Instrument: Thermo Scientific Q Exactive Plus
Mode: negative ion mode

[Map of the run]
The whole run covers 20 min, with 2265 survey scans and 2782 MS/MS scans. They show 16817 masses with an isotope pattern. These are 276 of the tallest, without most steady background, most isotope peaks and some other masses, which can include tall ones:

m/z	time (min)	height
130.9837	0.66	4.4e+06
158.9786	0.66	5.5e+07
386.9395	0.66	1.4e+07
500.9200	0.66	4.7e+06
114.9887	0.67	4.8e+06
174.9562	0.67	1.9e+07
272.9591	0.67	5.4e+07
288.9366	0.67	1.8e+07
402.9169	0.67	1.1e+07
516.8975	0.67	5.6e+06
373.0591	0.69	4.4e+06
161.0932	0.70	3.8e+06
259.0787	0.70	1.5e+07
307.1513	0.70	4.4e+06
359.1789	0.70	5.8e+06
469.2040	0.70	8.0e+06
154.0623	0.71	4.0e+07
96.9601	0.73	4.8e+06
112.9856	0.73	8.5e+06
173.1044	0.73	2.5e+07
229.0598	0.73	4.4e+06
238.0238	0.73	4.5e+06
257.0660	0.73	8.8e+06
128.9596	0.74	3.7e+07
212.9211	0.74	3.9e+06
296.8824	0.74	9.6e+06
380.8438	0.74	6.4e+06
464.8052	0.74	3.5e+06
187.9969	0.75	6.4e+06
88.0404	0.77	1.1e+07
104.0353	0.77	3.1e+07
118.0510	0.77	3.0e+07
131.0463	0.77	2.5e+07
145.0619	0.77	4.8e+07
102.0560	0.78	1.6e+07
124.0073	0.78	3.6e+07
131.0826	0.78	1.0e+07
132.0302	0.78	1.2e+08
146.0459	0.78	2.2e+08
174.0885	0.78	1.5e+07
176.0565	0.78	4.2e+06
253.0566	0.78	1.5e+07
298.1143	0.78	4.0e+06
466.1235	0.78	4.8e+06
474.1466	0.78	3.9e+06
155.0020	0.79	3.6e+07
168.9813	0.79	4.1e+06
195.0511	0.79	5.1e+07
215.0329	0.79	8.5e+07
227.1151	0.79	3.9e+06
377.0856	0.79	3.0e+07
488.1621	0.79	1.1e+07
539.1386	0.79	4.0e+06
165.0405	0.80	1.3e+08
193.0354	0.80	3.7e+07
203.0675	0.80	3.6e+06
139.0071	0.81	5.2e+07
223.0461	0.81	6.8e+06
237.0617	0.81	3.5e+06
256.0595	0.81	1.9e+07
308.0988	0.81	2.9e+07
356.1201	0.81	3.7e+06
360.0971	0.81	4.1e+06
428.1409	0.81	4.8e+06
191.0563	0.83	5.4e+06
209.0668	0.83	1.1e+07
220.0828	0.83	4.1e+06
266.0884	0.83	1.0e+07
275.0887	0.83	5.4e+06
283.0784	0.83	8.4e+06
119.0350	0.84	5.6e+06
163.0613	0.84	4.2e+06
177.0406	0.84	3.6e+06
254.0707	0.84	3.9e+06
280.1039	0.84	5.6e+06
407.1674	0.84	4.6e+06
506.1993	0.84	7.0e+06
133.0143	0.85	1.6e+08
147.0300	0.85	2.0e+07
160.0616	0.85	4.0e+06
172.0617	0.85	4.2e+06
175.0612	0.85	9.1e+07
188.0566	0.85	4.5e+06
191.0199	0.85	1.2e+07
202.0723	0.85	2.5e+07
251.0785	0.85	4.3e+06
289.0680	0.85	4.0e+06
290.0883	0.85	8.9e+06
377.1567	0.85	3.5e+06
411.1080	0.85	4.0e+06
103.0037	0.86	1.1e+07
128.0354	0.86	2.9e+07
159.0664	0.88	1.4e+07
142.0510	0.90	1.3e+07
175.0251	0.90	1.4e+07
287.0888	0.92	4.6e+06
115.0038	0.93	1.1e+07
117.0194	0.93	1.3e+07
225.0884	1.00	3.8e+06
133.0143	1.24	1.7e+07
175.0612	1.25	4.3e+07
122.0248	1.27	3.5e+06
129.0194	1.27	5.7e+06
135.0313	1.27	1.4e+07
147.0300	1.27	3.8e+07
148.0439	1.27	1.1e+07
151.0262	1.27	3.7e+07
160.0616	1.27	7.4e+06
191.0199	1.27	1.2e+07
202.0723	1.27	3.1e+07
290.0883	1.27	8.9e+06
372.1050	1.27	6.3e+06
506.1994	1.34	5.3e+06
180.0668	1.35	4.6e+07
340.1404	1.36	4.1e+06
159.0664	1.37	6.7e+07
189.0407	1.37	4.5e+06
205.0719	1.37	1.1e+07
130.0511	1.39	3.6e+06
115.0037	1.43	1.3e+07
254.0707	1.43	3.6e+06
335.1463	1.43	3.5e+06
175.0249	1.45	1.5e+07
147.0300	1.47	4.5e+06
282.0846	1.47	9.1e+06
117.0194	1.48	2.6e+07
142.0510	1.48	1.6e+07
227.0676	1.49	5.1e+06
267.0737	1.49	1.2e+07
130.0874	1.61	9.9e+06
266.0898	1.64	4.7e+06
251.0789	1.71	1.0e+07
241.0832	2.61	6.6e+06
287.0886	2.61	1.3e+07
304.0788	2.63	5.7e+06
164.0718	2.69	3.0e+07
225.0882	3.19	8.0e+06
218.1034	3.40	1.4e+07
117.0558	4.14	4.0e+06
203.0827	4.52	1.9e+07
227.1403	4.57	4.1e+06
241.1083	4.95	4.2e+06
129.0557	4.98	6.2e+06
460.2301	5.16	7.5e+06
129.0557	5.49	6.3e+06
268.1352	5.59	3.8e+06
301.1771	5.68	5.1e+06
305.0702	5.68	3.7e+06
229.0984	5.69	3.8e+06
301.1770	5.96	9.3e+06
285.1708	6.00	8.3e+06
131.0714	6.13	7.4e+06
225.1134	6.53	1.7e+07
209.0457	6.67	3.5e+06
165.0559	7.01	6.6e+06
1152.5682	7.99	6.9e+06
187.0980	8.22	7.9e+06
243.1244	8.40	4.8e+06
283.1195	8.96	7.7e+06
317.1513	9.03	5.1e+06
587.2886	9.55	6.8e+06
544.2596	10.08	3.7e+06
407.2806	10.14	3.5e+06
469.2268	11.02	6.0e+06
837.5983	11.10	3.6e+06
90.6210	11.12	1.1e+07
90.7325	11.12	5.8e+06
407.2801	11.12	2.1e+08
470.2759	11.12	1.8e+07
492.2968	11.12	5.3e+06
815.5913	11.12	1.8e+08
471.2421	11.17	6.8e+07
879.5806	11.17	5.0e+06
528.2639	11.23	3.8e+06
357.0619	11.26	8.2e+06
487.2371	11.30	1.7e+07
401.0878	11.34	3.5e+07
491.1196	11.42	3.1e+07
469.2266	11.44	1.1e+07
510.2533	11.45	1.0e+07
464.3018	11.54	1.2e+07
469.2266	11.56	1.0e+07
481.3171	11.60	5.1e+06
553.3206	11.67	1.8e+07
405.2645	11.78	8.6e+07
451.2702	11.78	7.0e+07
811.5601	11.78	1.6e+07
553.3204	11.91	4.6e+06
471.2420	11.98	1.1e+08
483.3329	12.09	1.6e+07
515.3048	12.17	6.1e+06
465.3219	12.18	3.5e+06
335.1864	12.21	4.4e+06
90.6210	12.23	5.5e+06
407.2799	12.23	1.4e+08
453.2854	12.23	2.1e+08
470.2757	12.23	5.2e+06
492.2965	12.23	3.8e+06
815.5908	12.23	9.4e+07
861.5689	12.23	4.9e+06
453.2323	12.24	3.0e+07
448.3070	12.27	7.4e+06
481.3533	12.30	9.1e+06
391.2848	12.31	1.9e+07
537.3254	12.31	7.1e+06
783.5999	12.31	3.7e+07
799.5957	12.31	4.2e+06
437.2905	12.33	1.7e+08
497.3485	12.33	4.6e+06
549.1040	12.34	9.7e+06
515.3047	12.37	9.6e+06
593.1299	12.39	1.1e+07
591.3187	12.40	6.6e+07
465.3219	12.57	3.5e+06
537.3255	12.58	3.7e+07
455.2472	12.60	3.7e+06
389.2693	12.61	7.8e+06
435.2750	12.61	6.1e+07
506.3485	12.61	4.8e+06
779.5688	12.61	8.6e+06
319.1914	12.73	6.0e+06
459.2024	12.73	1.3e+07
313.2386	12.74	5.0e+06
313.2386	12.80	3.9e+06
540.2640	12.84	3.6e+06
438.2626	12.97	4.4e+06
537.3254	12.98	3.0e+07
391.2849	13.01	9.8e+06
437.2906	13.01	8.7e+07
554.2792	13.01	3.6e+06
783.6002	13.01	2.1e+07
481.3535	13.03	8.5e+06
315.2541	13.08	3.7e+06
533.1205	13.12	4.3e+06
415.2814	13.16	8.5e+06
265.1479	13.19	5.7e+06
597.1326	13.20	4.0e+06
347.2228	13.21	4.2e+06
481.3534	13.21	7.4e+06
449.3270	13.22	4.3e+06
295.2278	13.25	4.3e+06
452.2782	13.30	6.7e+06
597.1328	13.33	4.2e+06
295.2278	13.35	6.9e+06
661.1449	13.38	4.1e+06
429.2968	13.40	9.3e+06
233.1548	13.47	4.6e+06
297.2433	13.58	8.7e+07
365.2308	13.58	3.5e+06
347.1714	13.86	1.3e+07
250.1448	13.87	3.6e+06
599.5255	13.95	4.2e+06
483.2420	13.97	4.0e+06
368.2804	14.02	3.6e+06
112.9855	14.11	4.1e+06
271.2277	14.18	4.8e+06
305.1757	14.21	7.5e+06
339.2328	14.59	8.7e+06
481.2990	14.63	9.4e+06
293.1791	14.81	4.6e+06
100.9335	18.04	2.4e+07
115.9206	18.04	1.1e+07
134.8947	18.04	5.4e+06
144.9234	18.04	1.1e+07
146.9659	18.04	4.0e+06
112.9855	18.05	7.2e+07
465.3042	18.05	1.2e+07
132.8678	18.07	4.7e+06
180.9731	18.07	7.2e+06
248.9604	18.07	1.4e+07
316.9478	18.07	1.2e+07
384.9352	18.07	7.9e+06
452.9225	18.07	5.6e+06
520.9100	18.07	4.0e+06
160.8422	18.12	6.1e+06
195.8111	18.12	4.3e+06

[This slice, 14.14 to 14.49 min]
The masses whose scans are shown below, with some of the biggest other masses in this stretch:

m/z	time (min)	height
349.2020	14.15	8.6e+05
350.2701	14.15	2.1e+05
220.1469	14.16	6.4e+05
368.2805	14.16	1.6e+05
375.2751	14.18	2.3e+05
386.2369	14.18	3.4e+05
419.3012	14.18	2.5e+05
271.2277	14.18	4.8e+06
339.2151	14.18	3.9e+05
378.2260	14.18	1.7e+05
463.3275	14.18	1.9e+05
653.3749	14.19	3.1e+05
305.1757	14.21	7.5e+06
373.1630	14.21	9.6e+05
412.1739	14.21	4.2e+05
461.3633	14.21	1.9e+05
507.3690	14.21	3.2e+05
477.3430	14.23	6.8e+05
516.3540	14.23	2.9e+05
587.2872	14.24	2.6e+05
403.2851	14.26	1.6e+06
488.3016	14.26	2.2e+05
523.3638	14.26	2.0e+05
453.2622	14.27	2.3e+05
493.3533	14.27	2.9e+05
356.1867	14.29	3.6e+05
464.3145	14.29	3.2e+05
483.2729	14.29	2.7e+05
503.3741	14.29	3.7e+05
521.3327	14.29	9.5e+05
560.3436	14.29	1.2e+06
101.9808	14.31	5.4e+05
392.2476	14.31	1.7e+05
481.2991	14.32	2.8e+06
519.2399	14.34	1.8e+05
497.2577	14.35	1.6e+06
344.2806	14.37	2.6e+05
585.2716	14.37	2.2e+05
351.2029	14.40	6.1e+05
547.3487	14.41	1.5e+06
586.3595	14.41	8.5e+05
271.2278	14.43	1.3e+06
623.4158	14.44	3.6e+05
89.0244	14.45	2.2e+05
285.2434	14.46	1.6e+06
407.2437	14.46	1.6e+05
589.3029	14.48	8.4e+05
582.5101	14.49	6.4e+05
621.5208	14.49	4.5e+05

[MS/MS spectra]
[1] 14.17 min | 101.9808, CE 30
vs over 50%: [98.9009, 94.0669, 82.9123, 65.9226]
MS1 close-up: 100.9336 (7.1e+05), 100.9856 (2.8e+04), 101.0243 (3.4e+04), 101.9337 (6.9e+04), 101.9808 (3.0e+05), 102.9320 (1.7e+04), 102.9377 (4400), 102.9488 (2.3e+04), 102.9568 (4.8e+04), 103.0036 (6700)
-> Reads as inorganic or metal-containing ion.

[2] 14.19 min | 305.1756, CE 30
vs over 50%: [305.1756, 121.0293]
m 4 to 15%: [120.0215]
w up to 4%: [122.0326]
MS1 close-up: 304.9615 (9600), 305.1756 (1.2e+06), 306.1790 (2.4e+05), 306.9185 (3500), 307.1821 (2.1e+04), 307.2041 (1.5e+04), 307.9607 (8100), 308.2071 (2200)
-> Likely formula C18H26O4 ([M-H]-, ion C18H25O4-). Likely class: Benzene and substituted derivatives.
Peaks:
- 121.0293 = C7H5O2-
- 305.1756 = C18H25O4- (precursor)
Chance of each structure for C18H26O4 [M-H]-:
- 4-(8-methylnonoxycarbonyl)benzoic acid, CC(C)CCCCCCCOC(=O)c1ccc(C(=O)O)cc1, p=10%
- 4-(2-propylheptoxycarbonyl)benzoic acid, CCCCCC(CCC)COC(=O)c1ccc(C(=O)O)cc1, p=5%
- other, p=85%

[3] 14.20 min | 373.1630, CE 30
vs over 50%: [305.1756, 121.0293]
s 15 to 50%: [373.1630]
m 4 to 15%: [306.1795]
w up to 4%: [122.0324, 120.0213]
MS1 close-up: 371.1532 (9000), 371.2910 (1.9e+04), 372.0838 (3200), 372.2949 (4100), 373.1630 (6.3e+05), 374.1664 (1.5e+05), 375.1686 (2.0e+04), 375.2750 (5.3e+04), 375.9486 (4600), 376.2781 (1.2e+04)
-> Appears at about the same time as scan 2, and the two masses fit one molecule, C18H26O4, as [M-H]- there and [M-H+HCOONa]- here. That would make the ion C19H26NaO6-.
Peaks:
- 121.0293 = C7H5O2-
- 305.1756 = C18H25O4-
- 373.1630 = C19H26NaO6- (precursor)

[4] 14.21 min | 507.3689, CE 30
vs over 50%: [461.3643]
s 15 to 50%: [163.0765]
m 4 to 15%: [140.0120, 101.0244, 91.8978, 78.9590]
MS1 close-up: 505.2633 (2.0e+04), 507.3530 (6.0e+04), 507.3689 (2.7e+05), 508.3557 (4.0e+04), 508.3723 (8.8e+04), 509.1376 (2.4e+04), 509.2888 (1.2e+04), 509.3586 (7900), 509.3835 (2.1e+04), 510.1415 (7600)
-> Ion formula C30H51O6-; adduct and structure open. Likely class: Prenol lipids.
Peaks:
- 101.0244 = C4H5O3-
- 163.0765 = C10H11O2-
- 461.3643 = C29H49O4-

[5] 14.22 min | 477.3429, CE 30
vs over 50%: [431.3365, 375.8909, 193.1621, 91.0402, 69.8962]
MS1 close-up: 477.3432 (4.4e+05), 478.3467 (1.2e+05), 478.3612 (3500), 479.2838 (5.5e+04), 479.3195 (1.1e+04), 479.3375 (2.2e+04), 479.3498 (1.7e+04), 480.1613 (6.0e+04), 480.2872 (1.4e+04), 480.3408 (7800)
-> Ion formula probably C25H49O8-.

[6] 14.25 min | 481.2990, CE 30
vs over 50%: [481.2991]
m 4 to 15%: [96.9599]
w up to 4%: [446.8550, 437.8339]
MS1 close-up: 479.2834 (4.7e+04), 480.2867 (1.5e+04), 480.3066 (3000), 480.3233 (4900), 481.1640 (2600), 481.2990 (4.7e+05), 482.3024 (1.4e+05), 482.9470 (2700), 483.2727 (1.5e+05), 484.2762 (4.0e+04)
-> Likely formula C27H46O5S ([M-H]-, ion C27H45O5S-). Likely class: Steroids and steroid derivatives.
Peaks:
- 96.9599 = HO4S-
- 481.2991 = C27H45O5S- (precursor)
Chance of each structure for C27H46O5S [M-H]-:
- larsucosterol, CC(CCCC(C)(C)O)C1CCC2C3CC=C4CC(OS(=O)(=O)O)CCC4(C)C3CCC12C, p=34%
- hydroxycholesterol 24-sulfate, CC(C)C(CCC(C)C1CCC2C3CC=C4CC(O)CCC4(C)C3CCC12C)OS(=O)(=O)O, p=8%
- hydroxycholesterol 3-sulfate, CC(C)C(O)CCC(C)C1CCC2C3CC=C4CC(OS(=O)(=O)O)CCC4(C)C3CCC12C, p=8%
- CC(C)CCCC(C)C1CCC2C3CC=C4CC(O)CC(OS(=O)(=O)O)C4(C)C3CCC12C, p=4%
- 26-hydroxycholesterol 3-sulfate, CC(CO)CCCC(C)C1CCC2C3CC=C4CC(OS(=O)(=O)O)CCC4(C)C3CCC12C, p=4%
- other, p=42%

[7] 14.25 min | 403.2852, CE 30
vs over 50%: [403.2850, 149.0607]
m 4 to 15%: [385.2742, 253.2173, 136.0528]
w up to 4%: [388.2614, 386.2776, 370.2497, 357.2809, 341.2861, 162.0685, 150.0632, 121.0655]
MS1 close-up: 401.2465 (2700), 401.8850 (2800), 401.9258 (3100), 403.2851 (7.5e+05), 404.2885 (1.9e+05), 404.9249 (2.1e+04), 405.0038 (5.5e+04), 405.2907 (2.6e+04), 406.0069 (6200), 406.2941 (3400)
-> [M-H]- of C25H40O4; a weak lead is 11'-Carboxy-gamma-chromanol, Cc1c(O)cc2c(c1C)OC(C)(CCCC(C)CCCC(C)CCC(=O)O)CC2 or something close to it.
Peaks:
- 136.0528 = C8H8O2-•
- 149.0607 = C9H9O2-
- 253.2173 = C16H29O2-
- 385.2742 = C25H37O3-
- 403.2850 = C25H39O4- (precursor)

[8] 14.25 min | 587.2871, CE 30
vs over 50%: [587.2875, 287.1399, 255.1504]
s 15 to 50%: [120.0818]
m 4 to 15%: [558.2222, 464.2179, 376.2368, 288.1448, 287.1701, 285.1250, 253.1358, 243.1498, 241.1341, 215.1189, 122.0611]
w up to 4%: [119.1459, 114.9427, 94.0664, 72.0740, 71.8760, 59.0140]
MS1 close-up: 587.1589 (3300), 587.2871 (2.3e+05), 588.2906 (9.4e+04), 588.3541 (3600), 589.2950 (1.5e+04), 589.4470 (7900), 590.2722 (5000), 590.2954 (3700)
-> Likely formula C33H40N4O6 ([M-H]-, ion C33H39N4O6-). Likely class: Tetrapyrroles and derivatives.
Peaks:
- 120.0818 = C8H10N-
- 122.0611 = C7H8NO-
- 215.1189 = C13H15N2O-
- 241.1341 = C15H17N2O-
- 243.1498 = C15H19N2O-
- 255.1504 = C16H19N2O-
- 285.1250 = C16H17N2O3-
- 287.1399 = C16H19N2O3-
- 464.2179 = C26H30N3O5-
- 587.2875 = C33H39N4O6- (precursor)

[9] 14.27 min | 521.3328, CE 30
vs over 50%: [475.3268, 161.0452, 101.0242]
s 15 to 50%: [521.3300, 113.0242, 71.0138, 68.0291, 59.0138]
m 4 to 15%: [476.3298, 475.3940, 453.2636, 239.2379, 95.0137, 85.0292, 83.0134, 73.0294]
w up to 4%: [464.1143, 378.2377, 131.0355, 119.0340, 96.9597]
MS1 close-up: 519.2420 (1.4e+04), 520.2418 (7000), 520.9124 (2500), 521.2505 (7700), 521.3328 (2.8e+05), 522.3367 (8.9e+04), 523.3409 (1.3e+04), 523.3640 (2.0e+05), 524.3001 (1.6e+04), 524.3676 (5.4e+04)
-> Ion formula C26H49O10-; adduct and structure open.
Peaks:
- 59.0138 = C2H3O2-
- 71.0138 = C3H3O2-
- 73.0294 = C3H5O2-
- 83.0134 = C4H3O2-
- 85.0292 = C4H5O2-
- 95.0137 = C5H3O2-
- 101.0242 = C4H5O3-
- 113.0242 = C5H5O3-
- 161.0452 = C6H9O5-
- 239.2379 = C16H31O-
- 475.3268 = C25H47O8-
- 521.3300 = C26H49O10- (precursor)

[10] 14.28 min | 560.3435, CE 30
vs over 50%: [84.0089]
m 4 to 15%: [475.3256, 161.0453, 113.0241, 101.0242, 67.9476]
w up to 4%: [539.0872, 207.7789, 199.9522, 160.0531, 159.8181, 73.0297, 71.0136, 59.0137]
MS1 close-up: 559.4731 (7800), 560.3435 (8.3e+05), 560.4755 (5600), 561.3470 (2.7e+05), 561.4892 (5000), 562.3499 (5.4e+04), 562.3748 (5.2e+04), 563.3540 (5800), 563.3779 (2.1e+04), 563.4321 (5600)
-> Not annotated.

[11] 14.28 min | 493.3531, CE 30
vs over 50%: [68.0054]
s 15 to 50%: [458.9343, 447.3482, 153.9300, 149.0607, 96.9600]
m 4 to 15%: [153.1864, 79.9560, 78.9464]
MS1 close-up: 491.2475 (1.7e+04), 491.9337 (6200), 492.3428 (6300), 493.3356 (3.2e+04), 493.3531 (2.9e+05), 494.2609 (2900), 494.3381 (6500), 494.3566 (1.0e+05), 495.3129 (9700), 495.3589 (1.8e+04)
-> Ion formula probably C29H49O6-. Much of the strong signal is not assigned to this ion.

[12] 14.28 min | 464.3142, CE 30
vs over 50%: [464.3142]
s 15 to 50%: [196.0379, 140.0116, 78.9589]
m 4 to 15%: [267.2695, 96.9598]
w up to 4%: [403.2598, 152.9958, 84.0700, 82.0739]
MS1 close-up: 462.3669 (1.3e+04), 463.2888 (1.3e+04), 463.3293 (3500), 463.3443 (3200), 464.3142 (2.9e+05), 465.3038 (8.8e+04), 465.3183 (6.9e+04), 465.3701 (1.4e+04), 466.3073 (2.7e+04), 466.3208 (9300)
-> Ion formula C23H47NO6P-; adduct and structure open. Likely class: Glycerophospholipids.
Peaks:
- 78.9589 = O3P-
- 140.0116 = C2H7NO4P-
- 152.9958 = C3H6O5P-
- 196.0379 = C5H11NO5P-
- 267.2695 = C18H35O-
- 464.3142 = C23H47NO6P- (precursor)

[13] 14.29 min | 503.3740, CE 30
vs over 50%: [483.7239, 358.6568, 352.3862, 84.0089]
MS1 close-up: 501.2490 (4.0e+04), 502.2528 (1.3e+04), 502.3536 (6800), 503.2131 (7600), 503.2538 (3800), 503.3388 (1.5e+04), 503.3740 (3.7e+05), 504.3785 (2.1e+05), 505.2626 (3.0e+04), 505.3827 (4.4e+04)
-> Ion formula probably C31H51O5-.

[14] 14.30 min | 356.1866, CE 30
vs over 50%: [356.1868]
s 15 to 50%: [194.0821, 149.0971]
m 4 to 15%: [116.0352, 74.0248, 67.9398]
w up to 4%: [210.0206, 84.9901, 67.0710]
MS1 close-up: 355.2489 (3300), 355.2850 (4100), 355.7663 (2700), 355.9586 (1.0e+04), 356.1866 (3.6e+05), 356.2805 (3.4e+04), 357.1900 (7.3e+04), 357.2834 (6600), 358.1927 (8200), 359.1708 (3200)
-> Ion formula probably C21H26NO4-.
Peaks:
- 74.0248 = C2H4NO2-
- 116.0352 = C4H6NO3-
- 149.0971 = C10H13O-
- 194.0821 = C10H12NO3-
- 356.1868 = C21H26NO4- (precursor)

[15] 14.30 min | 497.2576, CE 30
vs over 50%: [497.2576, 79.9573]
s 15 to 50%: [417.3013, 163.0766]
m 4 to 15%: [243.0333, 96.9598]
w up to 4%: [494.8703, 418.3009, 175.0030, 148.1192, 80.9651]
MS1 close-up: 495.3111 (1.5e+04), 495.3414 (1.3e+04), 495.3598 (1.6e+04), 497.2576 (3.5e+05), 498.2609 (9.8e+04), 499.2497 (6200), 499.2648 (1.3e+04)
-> Likely formula C26H42O7S ([M-H]-, ion C26H41O7S-).
Peaks:
- 80.9651 = HO3S-
- 96.9598 = HO4S-
- 163.0766 = C10H11O2-
- 243.0333 = C10H11O5S-
- 417.3013 = C26H41O4-
- 497.2576 = C26H41O7S- (precursor)
Chance of each structure for C26H42O7S [M-H]-:
- Cc1c(C)c2c(c(C)c1OS(=O)(=O)O)CCC(C)(CCCC(C)CCCC(C)CCC(=O)O)O2 (in silico), p=21%
- other, p=79%

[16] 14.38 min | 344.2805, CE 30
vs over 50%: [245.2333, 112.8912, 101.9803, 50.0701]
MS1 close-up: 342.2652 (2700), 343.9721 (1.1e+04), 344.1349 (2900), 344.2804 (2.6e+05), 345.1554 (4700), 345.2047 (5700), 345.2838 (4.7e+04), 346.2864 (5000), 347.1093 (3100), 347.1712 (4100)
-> Ion formula probably C19H38NO4-. Much of the strong signal is not assigned to this ion.

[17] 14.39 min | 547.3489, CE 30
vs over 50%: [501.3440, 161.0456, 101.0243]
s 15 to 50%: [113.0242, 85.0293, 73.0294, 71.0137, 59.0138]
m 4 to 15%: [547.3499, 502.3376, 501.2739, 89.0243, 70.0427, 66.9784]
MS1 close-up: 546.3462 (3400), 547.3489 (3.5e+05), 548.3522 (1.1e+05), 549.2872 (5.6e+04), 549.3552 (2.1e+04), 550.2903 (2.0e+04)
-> Ion formula C28H51O10-; adduct and structure open.
Peaks:
- 59.0138 = C2H3O2-
- 71.0137 = C3H3O2-
- 73.0294 = C3H5O2-
- 85.0293 = C4H5O2-
- 89.0243 = C3H5O3-
- 101.0243 = C4H5O3-
- 113.0242 = C5H5O3-
- 161.0456 = C6H9O5-
- 501.3440 = C27H49O8-
- 547.3499 = C28H51O10- (precursor)

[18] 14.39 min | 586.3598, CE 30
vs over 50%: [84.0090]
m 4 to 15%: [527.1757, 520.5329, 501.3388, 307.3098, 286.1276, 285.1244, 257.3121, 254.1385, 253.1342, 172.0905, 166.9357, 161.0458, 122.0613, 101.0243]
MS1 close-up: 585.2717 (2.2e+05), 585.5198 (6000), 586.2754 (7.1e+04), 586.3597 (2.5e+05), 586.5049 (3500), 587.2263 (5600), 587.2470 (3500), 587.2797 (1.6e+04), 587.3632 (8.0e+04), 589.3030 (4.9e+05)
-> No annotation.

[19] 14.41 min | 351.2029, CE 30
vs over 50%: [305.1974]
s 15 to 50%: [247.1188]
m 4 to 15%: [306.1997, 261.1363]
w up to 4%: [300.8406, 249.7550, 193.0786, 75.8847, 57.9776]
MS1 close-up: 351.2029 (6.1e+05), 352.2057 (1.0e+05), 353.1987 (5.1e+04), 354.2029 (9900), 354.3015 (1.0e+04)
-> Formula candidates: C16H31O8-, score 0.88. Under C16H31O8-: fragment formulas: 305.1974 C15H29O6-, 247.1188 C11H19O6-. Mass differences fit CH2O2 to 305.1974.

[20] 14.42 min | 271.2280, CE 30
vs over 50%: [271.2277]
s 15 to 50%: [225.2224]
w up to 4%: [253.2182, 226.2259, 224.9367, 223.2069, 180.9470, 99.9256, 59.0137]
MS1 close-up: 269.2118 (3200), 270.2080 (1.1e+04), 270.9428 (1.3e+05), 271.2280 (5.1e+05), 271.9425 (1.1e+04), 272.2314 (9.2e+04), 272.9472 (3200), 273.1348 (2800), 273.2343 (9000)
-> Ion formula C16H31O3-; adduct and structure open. Likely class: Fatty Acyls.
Peaks:
- 225.2224 = C15H29O-
- 271.2277 = C16H31O3- (precursor)

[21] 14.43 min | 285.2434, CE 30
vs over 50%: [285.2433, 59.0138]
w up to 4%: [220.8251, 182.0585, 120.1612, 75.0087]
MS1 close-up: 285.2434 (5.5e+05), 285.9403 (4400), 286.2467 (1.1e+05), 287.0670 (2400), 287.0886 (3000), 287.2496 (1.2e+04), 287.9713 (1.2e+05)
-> Ion formula probably C17H33O3-.
Peaks:
- 59.0138 = C2H3O2-
- 285.2433 = C17H33O3- (precursor)

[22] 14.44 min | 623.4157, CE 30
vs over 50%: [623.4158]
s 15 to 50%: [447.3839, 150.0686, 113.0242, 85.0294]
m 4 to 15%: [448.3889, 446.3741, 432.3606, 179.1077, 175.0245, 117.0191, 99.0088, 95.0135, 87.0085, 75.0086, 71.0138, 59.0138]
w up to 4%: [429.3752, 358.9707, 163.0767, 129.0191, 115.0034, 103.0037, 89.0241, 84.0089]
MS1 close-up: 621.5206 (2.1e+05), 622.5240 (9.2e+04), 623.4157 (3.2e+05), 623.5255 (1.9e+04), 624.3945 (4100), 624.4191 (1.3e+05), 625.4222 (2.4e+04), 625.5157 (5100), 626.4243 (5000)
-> Ion formula C35H59O9-; adduct and structure open. Likely class: Prenol lipids.
Peaks:
- 59.0138 = C2H3O2-
- 71.0138 = C3H3O2-
- 75.0086 = C2H3O3-
- 85.0294 = C4H5O2-
- 87.0085 = C3H3O3-
- 89.0241 = C3H5O3-
- 95.0135 = C5H3O2-
- 99.0088 = C4H3O3-
- 103.0037 = C3H3O4-
- 113.0242 = C5H5O3-
- 115.0034 = C4H3O4-
- 117.0191 = C4H5O4-
- 129.0191 = C5H5O4-
- 150.0686 = C9H10O2-•
- 163.0767 = C10H11O2-
- 175.0245 = C6H7O6-
- 179.1077 = C11H15O2-
- 432.3606 = C28H48O3-•
- 447.3839 = C29H51O3-
- 623.4158 = C35H59O9- (precursor)

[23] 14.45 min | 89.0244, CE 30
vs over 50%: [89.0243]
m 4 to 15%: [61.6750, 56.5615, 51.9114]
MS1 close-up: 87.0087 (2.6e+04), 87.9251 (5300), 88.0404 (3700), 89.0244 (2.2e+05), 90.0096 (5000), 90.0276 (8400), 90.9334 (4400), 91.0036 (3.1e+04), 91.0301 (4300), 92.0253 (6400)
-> Ion formula C3H5O3-; adduct and structure open. This scan alone may not settle the call.

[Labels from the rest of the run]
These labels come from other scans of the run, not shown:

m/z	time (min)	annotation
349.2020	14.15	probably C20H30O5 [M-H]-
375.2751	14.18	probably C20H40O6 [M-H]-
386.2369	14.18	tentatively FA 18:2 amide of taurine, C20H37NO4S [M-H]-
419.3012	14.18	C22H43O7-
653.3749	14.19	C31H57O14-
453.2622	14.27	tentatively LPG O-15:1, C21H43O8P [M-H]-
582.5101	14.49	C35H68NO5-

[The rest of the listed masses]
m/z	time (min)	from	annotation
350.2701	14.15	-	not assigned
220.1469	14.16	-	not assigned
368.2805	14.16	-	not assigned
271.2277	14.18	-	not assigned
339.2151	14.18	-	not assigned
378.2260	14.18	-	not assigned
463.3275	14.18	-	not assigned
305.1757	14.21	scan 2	probably C18H26O4 [M-H]-
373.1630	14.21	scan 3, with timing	probably [M-H+HCOONa]- of the molecule that gives 305.1757 (C18H26O4)
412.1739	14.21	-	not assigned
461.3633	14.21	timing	probably an in-source fragment of the molecule that gives 507.3690 (C30H51O6-)
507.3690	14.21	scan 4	C30H51O6-
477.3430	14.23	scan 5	tentatively C25H49O8-
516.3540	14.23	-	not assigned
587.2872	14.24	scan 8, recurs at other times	probably C33H40N4O6 [M-H]- (perhaps background, or a peak's tail)
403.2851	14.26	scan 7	tentatively 11'-Carboxy-gamma-chromanol or an isomer, C25H40O4 [M-H]-
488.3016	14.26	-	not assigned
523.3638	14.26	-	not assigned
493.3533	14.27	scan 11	tentatively C29H49O6- (the spectrum may be mixed)
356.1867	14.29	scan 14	tentatively C21H26NO4-
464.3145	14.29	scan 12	C23H47NO6P-
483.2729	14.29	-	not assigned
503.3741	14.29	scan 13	tentatively C31H51O5-
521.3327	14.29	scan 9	C26H49O10-
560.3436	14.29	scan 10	not assigned
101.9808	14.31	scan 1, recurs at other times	probably an inorganic or metal-containing ion (perhaps background, or a peak's tail)
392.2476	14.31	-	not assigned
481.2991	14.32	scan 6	probably C27H46O5S [M-H]-
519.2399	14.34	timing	probably [M+Na-2H]- of the molecule that gives 497.2577 (C26H42O7S)
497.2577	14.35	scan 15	probably C26H42O7S [M-H]-
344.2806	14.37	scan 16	tentatively C19H38NO4- (the spectrum may be mixed)
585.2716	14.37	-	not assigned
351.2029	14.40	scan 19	not assigned
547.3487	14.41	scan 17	C28H51O10-
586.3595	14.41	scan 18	not assigned
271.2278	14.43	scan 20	C16H31O3-
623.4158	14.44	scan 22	C35H59O9-
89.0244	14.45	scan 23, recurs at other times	probably C3H5O3- (perhaps background, or a peak's tail)
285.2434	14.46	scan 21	tentatively C17H33O3-
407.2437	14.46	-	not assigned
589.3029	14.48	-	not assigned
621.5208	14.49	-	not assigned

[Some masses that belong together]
- At 14.21 min, 2 masses probably come from one molecule, C18H26O4: 305.1757 [M-H]- and 373.1630 [M-H+HCOONa]-.
- At 14.35 min, 2 masses probably come from one molecule, C26H42O7S: 497.2577 [M-H]- and 519.2399 [M+Na-2H]-.